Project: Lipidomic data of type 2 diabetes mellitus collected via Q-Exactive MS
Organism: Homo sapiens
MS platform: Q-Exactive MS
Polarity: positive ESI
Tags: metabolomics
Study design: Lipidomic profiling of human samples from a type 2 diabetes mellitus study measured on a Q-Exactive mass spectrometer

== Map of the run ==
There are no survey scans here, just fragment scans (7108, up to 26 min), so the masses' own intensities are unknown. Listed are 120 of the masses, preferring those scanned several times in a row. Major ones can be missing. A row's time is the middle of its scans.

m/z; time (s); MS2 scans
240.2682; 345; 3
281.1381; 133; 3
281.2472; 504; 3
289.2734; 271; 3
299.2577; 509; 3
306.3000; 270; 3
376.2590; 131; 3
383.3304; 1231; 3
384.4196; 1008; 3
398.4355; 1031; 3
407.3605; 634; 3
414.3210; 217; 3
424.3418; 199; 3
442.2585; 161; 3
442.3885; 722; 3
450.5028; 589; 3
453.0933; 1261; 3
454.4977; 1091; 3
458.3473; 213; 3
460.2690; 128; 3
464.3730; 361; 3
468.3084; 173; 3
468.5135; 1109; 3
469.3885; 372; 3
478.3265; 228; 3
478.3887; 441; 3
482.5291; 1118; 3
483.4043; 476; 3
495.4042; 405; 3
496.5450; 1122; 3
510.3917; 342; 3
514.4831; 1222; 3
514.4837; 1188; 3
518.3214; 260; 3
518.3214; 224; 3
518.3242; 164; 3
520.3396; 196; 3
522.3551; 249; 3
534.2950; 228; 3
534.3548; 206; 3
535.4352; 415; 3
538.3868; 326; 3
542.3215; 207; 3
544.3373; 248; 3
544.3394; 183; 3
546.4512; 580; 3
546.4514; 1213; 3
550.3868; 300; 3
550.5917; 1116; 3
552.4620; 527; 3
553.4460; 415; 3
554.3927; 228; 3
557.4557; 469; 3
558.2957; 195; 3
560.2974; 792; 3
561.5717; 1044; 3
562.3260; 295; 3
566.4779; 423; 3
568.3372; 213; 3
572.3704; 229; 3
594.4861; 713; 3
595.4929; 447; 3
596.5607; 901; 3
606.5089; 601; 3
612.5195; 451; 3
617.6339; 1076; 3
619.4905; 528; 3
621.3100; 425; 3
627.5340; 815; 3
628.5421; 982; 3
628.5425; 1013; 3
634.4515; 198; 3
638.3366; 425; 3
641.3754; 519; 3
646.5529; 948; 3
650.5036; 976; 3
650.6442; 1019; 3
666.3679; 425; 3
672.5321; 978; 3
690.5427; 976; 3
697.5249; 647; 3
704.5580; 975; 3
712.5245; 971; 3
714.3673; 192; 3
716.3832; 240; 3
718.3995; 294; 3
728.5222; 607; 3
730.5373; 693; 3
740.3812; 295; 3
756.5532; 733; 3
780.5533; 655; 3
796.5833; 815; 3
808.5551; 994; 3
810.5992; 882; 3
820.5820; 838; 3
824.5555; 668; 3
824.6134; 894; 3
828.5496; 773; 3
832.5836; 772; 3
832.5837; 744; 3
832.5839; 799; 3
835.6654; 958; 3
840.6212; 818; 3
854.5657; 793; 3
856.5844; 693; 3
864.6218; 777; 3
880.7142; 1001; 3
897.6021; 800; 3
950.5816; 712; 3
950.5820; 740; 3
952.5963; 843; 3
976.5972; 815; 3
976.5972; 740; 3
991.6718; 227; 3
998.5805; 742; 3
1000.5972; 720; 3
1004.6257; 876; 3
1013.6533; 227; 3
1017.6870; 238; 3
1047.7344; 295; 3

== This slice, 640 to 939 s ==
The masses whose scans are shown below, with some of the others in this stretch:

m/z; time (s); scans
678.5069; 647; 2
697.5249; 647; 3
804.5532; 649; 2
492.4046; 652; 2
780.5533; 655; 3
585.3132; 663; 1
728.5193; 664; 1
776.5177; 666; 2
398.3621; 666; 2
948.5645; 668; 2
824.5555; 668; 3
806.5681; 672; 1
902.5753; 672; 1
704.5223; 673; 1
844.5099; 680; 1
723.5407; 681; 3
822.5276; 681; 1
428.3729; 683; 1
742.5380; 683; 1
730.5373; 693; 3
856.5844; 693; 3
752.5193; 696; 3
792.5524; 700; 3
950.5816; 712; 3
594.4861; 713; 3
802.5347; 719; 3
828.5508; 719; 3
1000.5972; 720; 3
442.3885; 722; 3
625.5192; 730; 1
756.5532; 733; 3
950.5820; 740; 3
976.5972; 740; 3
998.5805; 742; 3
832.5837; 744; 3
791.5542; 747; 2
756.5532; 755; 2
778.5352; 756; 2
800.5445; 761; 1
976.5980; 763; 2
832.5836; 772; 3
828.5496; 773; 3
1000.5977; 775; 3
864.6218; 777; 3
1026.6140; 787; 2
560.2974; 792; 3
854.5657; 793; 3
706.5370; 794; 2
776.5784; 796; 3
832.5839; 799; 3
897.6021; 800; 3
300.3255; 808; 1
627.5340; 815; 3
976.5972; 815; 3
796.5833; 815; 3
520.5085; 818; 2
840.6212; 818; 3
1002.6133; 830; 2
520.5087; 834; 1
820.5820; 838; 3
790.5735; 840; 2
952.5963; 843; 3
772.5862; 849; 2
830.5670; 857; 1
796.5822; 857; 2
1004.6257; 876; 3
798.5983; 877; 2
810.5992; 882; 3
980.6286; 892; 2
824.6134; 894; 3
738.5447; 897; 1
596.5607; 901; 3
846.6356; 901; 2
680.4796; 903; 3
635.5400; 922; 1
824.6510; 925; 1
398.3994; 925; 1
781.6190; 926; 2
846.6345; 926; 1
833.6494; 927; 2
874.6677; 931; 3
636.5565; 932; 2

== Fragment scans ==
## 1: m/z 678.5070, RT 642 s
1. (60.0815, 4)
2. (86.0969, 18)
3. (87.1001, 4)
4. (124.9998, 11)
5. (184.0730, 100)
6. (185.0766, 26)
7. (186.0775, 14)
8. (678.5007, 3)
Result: Fragments are those of a phosphatidylcholine. Mass fits PC 28:0, C36H72NO8P, as [M+H]+.
Assigned peaks: 86.0969 = C5H12N+; 124.9998 = C2H6O4P+; 184.0730 = C5H15NO4P+; 186.0775 = C8H12NO4+; 678.5007 = C36H73NO8P+ (precursor)

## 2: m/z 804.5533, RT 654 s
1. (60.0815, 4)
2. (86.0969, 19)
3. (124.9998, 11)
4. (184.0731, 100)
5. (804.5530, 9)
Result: Lipid: PC 38:7 (C46H78NO8P, [M+H]+).
Assigned peaks: 60.0815 = C3H10N+; 86.0969 = C5H12N+; 124.9998 = C2H6O4P+; 184.0731 = C5H15NO4P+; 804.5530 = C46H79NO8P+ (precursor)

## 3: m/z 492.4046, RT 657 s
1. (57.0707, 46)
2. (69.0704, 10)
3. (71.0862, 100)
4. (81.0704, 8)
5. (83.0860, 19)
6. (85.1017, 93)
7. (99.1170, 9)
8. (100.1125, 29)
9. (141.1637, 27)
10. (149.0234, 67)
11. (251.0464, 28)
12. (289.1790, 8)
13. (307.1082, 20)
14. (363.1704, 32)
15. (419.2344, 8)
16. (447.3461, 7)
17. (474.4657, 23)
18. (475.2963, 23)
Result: The ion is C30H54NO4+. (p = 0.91).
Assigned peaks: 57.0707 = C4H9+; 69.0704 = C5H9+; 71.0862 = C5H11+; 81.0704 = C6H9+; 83.0860 = C6H11+; 85.1017 = C6H13+; 99.1170 = C7H15+; 141.1637 = C10H21+; 149.0234 = C8H5O3+

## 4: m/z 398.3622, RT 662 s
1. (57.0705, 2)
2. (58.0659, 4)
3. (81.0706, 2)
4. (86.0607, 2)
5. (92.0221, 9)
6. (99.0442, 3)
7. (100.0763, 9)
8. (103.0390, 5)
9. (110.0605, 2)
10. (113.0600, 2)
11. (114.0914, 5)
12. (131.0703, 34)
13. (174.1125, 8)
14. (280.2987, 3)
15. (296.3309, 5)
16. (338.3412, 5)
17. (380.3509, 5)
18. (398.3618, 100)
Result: Ion C24H48NO3+; neutral C24H47NO3, RDBE 2; structure open.
Assigned peaks: 57.0705 = C4H9+; 58.0659 = C3H8N+; 81.0706 = C6H9+; 86.0607 = C4H8NO+; 99.0442 = C5H7O2+; 100.0763 = C5H10NO+; 103.0390 = C4H7O3+; 110.0605 = C6H8NO+; 113.0600 = C6H9O2+; 114.0914 = C6H12NO+; 131.0703 = C6H11O3+; 174.1125 = C8H16NO3+; 398.3618 = C24H48NO3+ (precursor)

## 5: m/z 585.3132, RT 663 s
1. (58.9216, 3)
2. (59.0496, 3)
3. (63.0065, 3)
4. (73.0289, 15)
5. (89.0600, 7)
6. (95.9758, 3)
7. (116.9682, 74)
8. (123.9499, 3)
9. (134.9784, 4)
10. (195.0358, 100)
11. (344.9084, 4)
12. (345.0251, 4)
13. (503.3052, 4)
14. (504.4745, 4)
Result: Low-mass fragments fit 89.0600 C4H9O2+, 73.0289 C3H5O2+.

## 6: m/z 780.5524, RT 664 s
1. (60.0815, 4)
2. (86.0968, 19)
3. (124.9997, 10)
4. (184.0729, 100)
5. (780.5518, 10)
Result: Lipid: PC 36:5 (C44H78NO8P, [M+H]+).
Assigned peaks: 86.0968 = C5H12N+; 124.9997 = C2H6O4P+; 184.0729 = C5H15NO4P+; 780.5518 = C44H79NO8P+ (precursor)

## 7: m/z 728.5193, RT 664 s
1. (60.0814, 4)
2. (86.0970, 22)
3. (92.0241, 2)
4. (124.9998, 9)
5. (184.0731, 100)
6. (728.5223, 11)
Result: Lipid: PC 32:3 (C40H74NO8P, [M+H]+).
Assigned peaks: 86.0970 = C5H12N+; 124.9998 = C2H6O4P+; 184.0731 = C5H15NO4P+; 728.5223 = C40H75NO8P+ (precursor)

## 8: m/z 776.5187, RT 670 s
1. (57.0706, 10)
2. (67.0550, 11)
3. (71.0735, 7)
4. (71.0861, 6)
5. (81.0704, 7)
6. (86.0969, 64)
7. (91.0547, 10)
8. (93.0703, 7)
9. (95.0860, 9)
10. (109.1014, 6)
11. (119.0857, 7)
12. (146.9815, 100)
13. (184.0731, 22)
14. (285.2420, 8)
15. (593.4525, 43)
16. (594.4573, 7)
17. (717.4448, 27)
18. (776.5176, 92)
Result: Likely formula C42H76NO8P ([M+Na]+, ion C42H76NNaO8P+). (p = 0.99). Class: Glycerophospholipids.
Assigned peaks: 57.0706 = C4H9+; 67.0550 = C5H7+; 71.0861 = C5H11+; 81.0704 = C6H9+; 86.0969 = C5H12N+; 91.0547 = C7H7+; 93.0703 = C7H9+; 95.0860 = C7H11+; 109.1014 = C8H13+; 119.0857 = C9H11+; 146.9815 = C2H5NaO4P+; 776.5176 = C42H76NNaO8P+ (precursor)

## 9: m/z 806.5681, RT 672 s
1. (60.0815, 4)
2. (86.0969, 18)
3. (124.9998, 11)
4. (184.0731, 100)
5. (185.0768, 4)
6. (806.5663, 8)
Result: [M+H]+ of PC 38:6, C46H80NO8P (rule-based lipid annotation).
Assigned peaks: 86.0969 = C5H12N+; 124.9998 = C2H6O4P+; 184.0731 = C5H15NO4P+; 806.5663 = C46H81NO8P+ (precursor)

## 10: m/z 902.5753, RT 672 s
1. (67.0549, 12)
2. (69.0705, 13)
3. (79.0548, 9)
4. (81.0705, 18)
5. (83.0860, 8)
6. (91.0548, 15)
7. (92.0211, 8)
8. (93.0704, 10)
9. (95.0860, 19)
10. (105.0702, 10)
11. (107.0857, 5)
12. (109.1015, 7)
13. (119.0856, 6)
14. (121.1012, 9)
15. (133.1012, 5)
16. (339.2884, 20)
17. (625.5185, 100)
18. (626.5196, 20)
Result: Level 3: PI 38:5 | C47H81O13P | [M+NH4]+.
Assigned peaks: 67.0549 = C5H7+; 69.0705 = C5H9+; 79.0548 = C6H7+; 81.0705 = C6H9+; 83.0860 = C6H11+; 91.0548 = C7H7+; 93.0704 = C7H9+; 95.0860 = C7H11+; 105.0702 = C8H9+; 107.0857 = C8H11+; 109.1015 = C8H13+; 119.0856 = C9H11+; 121.1012 = C9H13+; 133.1012 = C10H13+; 625.5185 = C34H74O7P+

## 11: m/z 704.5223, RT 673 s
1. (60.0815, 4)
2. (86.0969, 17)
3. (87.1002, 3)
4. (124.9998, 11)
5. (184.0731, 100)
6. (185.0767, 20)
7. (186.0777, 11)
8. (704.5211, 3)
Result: Level 3: PC 30:1 | C38H74NO8P | [M+H]+.
Assigned peaks: 86.0969 = C5H12N+; 124.9998 = C2H6O4P+; 184.0731 = C5H15NO4P+; 704.5211 = C38H75NO8P+ (precursor)

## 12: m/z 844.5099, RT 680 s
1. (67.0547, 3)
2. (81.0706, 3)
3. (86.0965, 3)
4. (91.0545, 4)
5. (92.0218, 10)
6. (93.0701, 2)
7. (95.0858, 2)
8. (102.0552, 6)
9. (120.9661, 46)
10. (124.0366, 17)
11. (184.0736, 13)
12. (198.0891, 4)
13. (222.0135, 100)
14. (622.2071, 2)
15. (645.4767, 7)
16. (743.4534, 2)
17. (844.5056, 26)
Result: A weak lead: PS 39:6, C45H76NO10P, [M+Na]+. (p = 0.52).
Assigned peaks: 102.0552 = C4H8NO2+; 124.0366 = C4H7NNaO2+; 222.0135 = C4H10NNaO6P+; 844.5056 = C45H76NNaO10P+ (precursor)

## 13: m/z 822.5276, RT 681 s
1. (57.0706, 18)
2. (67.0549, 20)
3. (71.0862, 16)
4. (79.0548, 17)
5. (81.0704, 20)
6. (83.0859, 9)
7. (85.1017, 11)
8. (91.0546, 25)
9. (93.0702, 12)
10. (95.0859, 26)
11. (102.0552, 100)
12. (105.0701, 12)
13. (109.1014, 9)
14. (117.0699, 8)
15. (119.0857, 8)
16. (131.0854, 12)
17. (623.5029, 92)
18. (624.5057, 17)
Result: Appears at about the same time as scan 12, and together they fit one molecule, C45H76NO10P, as [M+Na]+ there and [M+H]+ here. The ion is then C45H77NO10P+.
Assigned peaks: 57.0706 = C4H9+; 67.0549 = C5H7+; 71.0862 = C5H11+; 79.0548 = C6H7+; 81.0704 = C6H9+; 83.0859 = C6H11+; 85.1017 = C6H13+; 91.0546 = C7H7+; 93.0702 = C7H9+; 95.0859 = C7H11+; 102.0552 = C4H8NO2+; 105.0701 = C8H9+; 109.1014 = C8H13+; 117.0699 = C9H9+; 119.0857 = C9H11+; 131.0854 = C10H11+
Chance of each structure for C45H76NO10P [M+H]+: CCC=CCC=CCC=CCC=CCC=CCC=CCCC(=O)OC(COC(=O)CCCCCCCCCCCCCCC)COP(=O)(O)OCCNCC(=O)O (in silico): 0.15; CCC=CCC=CCC=CCC=CCC=CCC=CCCC(=O)OC(COC(=O)CCCCCCCCCCCCCCC)COP(=O)(O)OCCN(C)C(=O)O (in silico): 0.03; none of these: 0.82

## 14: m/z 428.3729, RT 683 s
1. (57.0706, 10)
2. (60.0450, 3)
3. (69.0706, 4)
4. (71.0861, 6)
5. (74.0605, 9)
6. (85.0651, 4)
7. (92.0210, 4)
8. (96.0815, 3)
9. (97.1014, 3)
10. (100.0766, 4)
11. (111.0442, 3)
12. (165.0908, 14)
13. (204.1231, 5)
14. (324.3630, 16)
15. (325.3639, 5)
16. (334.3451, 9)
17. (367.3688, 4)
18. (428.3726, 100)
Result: The ion is C25H50NO4+. (p = 0.95).
Assigned peaks: 57.0706 = C4H9+; 60.0450 = C2H6NO+; 69.0706 = C5H9+; 71.0861 = C5H11+; 74.0605 = C3H8NO+; 85.0651 = C5H9O+; 96.0815 = C6H10N+; 97.1014 = C7H13+; 100.0766 = C5H10NO+; 111.0442 = C6H7O2+; 165.0908 = C10H13O2+; 204.1231 = C9H18NO4+; 324.3630 = C22H46N+; 428.3726 = C25H50NO4+ (precursor)

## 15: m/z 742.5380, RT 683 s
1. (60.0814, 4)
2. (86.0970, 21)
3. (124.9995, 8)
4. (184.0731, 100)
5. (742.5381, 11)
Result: The ion is C41H77NO8P+. (p = 1.00). Class: Glycerophospholipids.
Assigned peaks: 86.0970 = C5H12N+; 124.9995 = C2H6O4P+; 184.0731 = C5H15NO4P+; 742.5381 = C41H77NO8P+ (precursor)

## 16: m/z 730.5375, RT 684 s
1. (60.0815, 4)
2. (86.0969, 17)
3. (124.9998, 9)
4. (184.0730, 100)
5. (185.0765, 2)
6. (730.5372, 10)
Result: [M+H]+ of PC 32:2, C40H76NO8P (rule-based lipid annotation).
Assigned peaks: 86.0969 = C5H12N+; 124.9998 = C2H6O4P+; 184.0730 = C5H15NO4P+; 730.5372 = C40H77NO8P+ (precursor)

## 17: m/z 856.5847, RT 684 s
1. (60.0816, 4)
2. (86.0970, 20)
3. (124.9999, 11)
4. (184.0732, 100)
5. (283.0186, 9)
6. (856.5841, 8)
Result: phosphatidylcholine; PC 42:9; C50H82NO8P; [M+H]+.
Assigned peaks: 86.0970 = C5H12N+; 124.9999 = C2H6O4P+; 184.0732 = C5H15NO4P+; 856.5841 = C50H83NO8P+ (precursor)

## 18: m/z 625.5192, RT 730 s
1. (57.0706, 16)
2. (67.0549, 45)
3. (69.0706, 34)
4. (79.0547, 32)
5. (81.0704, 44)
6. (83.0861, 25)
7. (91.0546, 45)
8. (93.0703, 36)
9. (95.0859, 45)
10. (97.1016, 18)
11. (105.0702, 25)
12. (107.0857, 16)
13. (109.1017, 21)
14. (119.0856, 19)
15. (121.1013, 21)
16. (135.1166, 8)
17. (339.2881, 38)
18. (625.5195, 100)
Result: The ion is C41H69O4+. (p = 0.99). Class: Glycerolipids.
Assigned peaks: 57.0706 = C4H9+; 67.0549 = C5H7+; 69.0706 = C5H9+; 79.0547 = C6H7+; 81.0704 = C6H9+; 83.0861 = C6H11+; 91.0546 = C7H7+; 93.0703 = C7H9+; 95.0859 = C7H11+; 97.1016 = C7H13+; 105.0702 = C8H9+; 107.0857 = C8H11+; 109.1017 = C8H13+; 119.0856 = C9H11+; 121.1013 = C9H13+; 135.1166 = C10H15+; 625.5195 = C41H69O4+ (precursor)

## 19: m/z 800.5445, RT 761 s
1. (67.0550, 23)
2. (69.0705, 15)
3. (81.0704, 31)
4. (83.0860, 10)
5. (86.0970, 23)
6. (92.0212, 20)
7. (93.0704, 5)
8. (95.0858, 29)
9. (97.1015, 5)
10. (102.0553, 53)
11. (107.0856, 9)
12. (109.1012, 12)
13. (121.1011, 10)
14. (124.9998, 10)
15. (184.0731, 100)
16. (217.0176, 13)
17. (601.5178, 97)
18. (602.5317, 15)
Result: Likely formula C43H78NO10P ([M+H]+, ion C43H79NO10P+). (p = 0.93). Class: Glycerophospholipids.
Assigned peaks: 67.0550 = C5H7+; 69.0705 = C5H9+; 81.0704 = C6H9+; 83.0860 = C6H11+; 86.0970 = C5H12N+; 93.0704 = C7H9+; 95.0858 = C7H11+; 97.1015 = C7H13+; 102.0553 = C4H8NO2+; 107.0856 = C8H11+; 109.1012 = C8H13+; 121.1011 = C9H13+; 124.9998 = C2H6O4P+; 184.0731 = C5H15NO4P+; 602.5317 = C42H68NO+
Chance of each structure for C43H78NO10P [M+H]+: CCCCCC=CCC=CCCCCCCCC(=O)OC(COC(=O)CCCCCCCC=CCCCCCCCC)COP(=O)(O)OCCNCC(=O)O (in silico): 0.17; none of these: 0.83

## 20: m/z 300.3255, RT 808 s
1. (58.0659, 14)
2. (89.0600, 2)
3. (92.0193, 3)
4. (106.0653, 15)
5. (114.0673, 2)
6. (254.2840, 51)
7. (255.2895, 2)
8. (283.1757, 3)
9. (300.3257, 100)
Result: The ion is C19H42NO+. (p = 0.97).
Assigned peaks: 58.0659 = C3H8N+; 254.2840 = C17H36N+ loss of C2H6O; 300.3257 = C19H42NO+ (precursor)

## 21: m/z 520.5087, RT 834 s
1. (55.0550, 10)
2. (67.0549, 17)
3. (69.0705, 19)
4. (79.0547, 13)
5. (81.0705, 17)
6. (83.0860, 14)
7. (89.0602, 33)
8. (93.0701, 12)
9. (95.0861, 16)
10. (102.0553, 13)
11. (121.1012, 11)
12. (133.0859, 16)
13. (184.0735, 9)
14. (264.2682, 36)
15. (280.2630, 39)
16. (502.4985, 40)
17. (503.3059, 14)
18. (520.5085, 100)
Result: The ion is C34H66NO2+. (p = 1.00).
Assigned peaks: 55.0550 = C4H7+; 67.0549 = C5H7+; 69.0705 = C5H9+; 79.0547 = C6H7+; 81.0705 = C6H9+; 83.0860 = C6H11+; 93.0701 = C7H9+; 95.0861 = C7H11+; 102.0553 = C4H8NO2+; 121.1012 = C9H13+; 502.4985 = C34H64NO+ loss of H2O; 520.5085 = C34H66NO2+ (precursor)

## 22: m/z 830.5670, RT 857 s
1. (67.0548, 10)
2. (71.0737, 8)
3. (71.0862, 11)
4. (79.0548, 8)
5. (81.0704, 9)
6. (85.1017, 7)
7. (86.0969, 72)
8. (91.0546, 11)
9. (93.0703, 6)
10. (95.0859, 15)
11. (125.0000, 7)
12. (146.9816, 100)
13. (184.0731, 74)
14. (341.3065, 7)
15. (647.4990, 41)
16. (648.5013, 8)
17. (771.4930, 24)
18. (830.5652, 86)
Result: Likely formula C46H82NO8P ([M+Na]+, ion C46H82NNaO8P+). (p = 0.92). Class: Glycerophospholipids.
Assigned peaks: 67.0548 = C5H7+; 71.0862 = C5H11+; 79.0548 = C6H7+; 81.0704 = C6H9+; 85.1017 = C6H13+; 86.0969 = C5H12N+; 91.0546 = C7H7+; 93.0703 = C7H9+; 95.0859 = C7H11+; 146.9816 = C2H5NaO4P+; 341.3065 = C21H41O3+; 647.4990 = C34H73NaO7P+; 830.5652 = C46H82NNaO8P+ (precursor)

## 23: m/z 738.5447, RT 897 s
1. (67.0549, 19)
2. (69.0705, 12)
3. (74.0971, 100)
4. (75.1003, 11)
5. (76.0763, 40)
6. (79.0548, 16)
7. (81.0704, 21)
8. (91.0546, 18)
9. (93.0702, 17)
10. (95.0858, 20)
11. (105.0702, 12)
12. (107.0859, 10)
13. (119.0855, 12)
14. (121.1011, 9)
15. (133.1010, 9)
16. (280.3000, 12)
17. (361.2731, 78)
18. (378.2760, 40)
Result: The ion is C42H77NO7P+. (p = 0.98). Class: Glycerophospholipids.
Assigned peaks: 67.0549 = C5H7+; 69.0705 = C5H9+; 74.0971 = C4H12N+; 76.0763 = C3H10NO+; 79.0548 = C6H7+; 81.0704 = C6H9+; 91.0546 = C7H7+; 93.0702 = C7H9+; 95.0858 = C7H11+; 105.0702 = C8H9+; 107.0859 = C8H11+; 119.0855 = C9H11+; 121.1011 = C9H13+; 133.1010 = C10H13+; 280.3000 = C19H38N+

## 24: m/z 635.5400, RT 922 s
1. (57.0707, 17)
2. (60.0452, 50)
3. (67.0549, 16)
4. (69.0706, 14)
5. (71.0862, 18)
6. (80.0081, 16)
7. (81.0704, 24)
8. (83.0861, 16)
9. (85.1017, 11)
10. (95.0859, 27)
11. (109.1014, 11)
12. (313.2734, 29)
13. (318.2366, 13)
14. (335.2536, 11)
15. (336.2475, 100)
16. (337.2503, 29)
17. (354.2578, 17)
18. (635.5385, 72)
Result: Low-mass fragments fit 109.1014 C8H13+, 95.0859 C7H11+, 85.1017 C6H13+, 83.0861 C6H11+, 81.0704 C6H9+, 71.0862 C5H11+.

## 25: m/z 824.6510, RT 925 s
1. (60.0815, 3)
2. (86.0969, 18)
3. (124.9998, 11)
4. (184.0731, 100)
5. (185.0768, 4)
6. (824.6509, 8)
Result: [M+H]+ of PC O-40:4, C48H90NO7P (rule-based lipid annotation).
Assigned peaks: 86.0969 = C5H12N+; 124.9998 = C2H6O4P+; 184.0731 = C5H15NO4P+; 824.6509 = C48H91NO7P+ (precursor)

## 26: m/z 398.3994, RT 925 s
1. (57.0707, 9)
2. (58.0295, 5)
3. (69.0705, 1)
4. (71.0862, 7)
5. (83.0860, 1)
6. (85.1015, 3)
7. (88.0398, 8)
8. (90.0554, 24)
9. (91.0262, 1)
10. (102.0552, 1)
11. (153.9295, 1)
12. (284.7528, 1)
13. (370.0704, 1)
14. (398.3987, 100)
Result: Likely formula C25H51NO2 ([M+H]+, ion C25H52NO2+). (p = 0.94).
Assigned peaks: 57.0707 = C4H9+; 58.0295 = C2H4NO+; 69.0705 = C5H9+; 71.0862 = C5H11+; 83.0860 = C6H11+; 85.1015 = C6H13+; 88.0398 = C3H6NO2+; 90.0554 = C3H8NO2+; 398.3987 = C25H52NO2+ (precursor)

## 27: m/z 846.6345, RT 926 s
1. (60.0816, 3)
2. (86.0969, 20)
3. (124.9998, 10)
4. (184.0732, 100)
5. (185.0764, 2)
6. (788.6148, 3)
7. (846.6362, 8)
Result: Elutes with scan 25, and together they fit one molecule, C48H90NO7P, as [M+H]+ there and [M+Na]+ here. That would make the ion C48H90NNaO7P+.
Assigned peaks: 86.0969 = C5H12N+; 846.6362 = C48H90NNaO7P+ (precursor)

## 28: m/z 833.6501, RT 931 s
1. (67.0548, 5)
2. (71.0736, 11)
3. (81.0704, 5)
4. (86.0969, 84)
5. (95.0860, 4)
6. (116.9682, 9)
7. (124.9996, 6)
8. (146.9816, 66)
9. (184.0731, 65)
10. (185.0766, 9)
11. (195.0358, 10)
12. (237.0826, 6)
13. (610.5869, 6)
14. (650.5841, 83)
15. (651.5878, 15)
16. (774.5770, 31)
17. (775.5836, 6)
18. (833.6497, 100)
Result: Likely formula C47H91N2O6P ([M+Na]+, ion C47H91N2NaO6P+). (p = 0.99). Class: Sphingolipids.
Assigned peaks: 67.0548 = C5H7+; 81.0704 = C6H9+; 86.0969 = C5H12N+; 95.0860 = C7H11+; 146.9816 = C2H5NaO4P+; 774.5770 = C44H82NNaO6P+ loss of C3H9N; 833.6497 = C47H91N2NaO6P+ (precursor)

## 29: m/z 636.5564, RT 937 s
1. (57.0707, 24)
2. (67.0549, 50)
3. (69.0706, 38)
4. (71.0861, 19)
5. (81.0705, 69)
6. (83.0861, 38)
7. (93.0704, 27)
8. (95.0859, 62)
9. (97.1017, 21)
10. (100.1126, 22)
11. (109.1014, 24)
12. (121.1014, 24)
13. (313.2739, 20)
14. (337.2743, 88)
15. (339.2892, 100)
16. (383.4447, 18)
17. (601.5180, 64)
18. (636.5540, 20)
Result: The ion is C39H74NO5+. (p = 1.00). Class: Glycerolipids.
Assigned peaks: 57.0707 = C4H9+; 67.0549 = C5H7+; 69.0706 = C5H9+; 71.0861 = C5H11+; 81.0705 = C6H9+; 83.0861 = C6H11+; 93.0704 = C7H9+; 95.0859 = C7H11+; 97.1017 = C7H13+; 109.1014 = C8H13+; 121.1014 = C9H13+; 313.2739 = C19H37O3+; 337.2743 = C21H37O3+; 339.2892 = C21H39O3+; 636.5540 = C39H74NO5+ (precursor)

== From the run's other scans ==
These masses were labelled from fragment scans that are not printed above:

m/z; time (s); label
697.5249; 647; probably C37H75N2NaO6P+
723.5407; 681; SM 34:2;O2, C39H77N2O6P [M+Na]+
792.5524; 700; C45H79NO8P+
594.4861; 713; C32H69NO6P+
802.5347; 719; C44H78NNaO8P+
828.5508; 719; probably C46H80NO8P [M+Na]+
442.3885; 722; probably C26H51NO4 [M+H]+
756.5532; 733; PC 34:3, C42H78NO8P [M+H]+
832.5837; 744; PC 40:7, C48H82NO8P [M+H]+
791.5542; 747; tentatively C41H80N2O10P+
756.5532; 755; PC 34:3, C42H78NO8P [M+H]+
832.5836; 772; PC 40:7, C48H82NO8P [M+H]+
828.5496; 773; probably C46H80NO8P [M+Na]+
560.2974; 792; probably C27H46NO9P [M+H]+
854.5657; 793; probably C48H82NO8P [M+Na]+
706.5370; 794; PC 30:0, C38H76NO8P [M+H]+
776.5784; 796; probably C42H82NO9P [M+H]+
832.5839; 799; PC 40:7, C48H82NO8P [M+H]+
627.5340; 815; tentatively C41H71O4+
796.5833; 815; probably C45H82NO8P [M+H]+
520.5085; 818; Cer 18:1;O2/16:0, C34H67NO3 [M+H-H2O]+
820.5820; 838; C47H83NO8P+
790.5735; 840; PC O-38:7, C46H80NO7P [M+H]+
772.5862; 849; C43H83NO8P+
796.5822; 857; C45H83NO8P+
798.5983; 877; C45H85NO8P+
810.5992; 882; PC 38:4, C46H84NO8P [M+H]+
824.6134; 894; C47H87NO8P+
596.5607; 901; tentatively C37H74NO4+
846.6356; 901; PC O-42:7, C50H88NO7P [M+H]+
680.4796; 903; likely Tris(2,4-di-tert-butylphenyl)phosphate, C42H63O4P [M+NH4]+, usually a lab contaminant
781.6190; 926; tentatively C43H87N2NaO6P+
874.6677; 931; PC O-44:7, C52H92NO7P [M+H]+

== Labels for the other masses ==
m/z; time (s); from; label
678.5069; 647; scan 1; PC 28:0, C36H72NO8P [M+H]+
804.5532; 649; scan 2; PC 38:7, C46H78NO8P [M+H]+
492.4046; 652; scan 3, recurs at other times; C30H54NO4+ (perhaps background, or a peak's tail)
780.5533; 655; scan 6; PC 36:5, C44H78NO8P [M+H]+
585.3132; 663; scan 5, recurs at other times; no label (perhaps background, or a peak's tail)
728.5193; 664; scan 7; PC 32:3, C40H74NO8P [M+H]+
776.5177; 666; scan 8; probably C42H76NO8P [M+Na]+
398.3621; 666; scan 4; C24H48NO3+
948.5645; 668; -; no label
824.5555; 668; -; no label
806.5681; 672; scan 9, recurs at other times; PC 38:6, C46H80NO8P [M+H]+ (perhaps background, or a peak's tail)
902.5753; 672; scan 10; PI 38:5, C47H81O13P [M+NH4]+
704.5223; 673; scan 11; PC 30:1, C38H74NO8P [M+H]+
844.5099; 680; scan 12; tentatively PS 39:6, C45H76NO10P [M+Na]+
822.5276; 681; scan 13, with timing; probably [M+H]+ of the molecule that gives 844.5099 (tentatively PS 39:6)
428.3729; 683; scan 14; C25H50NO4+
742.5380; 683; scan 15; C41H77NO8P+
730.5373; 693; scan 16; PC 32:2, C40H76NO8P [M+H]+
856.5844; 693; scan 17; PC 42:9, C50H82NO8P [M+H]+
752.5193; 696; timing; probably [M+Na]+ of the molecule that gives 730.5373 (PC 32:2)
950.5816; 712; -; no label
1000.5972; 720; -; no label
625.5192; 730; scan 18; C41H69O4+
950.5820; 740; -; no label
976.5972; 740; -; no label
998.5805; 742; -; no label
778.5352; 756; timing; probably [M+Na]+ of the molecule that gives 756.5532 (PC 34:3)
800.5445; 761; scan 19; probably C43H78NO10P [M+H]+
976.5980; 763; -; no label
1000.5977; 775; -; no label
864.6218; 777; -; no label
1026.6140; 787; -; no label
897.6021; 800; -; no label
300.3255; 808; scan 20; C19H42NO+
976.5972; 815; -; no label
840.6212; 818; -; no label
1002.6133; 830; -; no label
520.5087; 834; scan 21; C34H66NO2+
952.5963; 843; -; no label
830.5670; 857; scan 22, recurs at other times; probably C46H82NO8P [M+Na]+ (perhaps background, or a peak's tail)
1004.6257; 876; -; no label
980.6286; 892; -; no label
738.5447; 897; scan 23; C42H77NO7P+
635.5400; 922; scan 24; no label
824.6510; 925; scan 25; PC O-40:4, C48H90NO7P [M+H]+
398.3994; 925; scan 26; probably C25H51NO2 [M+H]+
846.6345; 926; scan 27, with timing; probably [M+Na]+ of the molecule that gives 824.6510 (PC O-40:4)
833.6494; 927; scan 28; probably C47H91N2O6P [M+Na]+
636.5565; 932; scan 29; C39H74NO5+

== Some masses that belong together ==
- At 680 s, 2 masses probably come from one molecule, tentatively PS 39:6 (C45H76NO10P): 844.5099 [M+Na]+ and 822.5276 [M+H]+.
- At 693 s, 2 masses probably come from one molecule, PC 32:2 (C40H76NO8P): 730.5373 [M+H]+ and 752.5193 [M+Na]+.
- At 755 s, 2 masses probably come from one molecule, PC 34:3 (C42H78NO8P): 756.5532 [M+H]+ and 778.5352 [M+Na]+.
- At 925 s, 2 masses probably come from one molecule, PC O-40:4 (C48H90NO7P): 824.6510 [M+H]+ and 846.6345 [M+Na]+.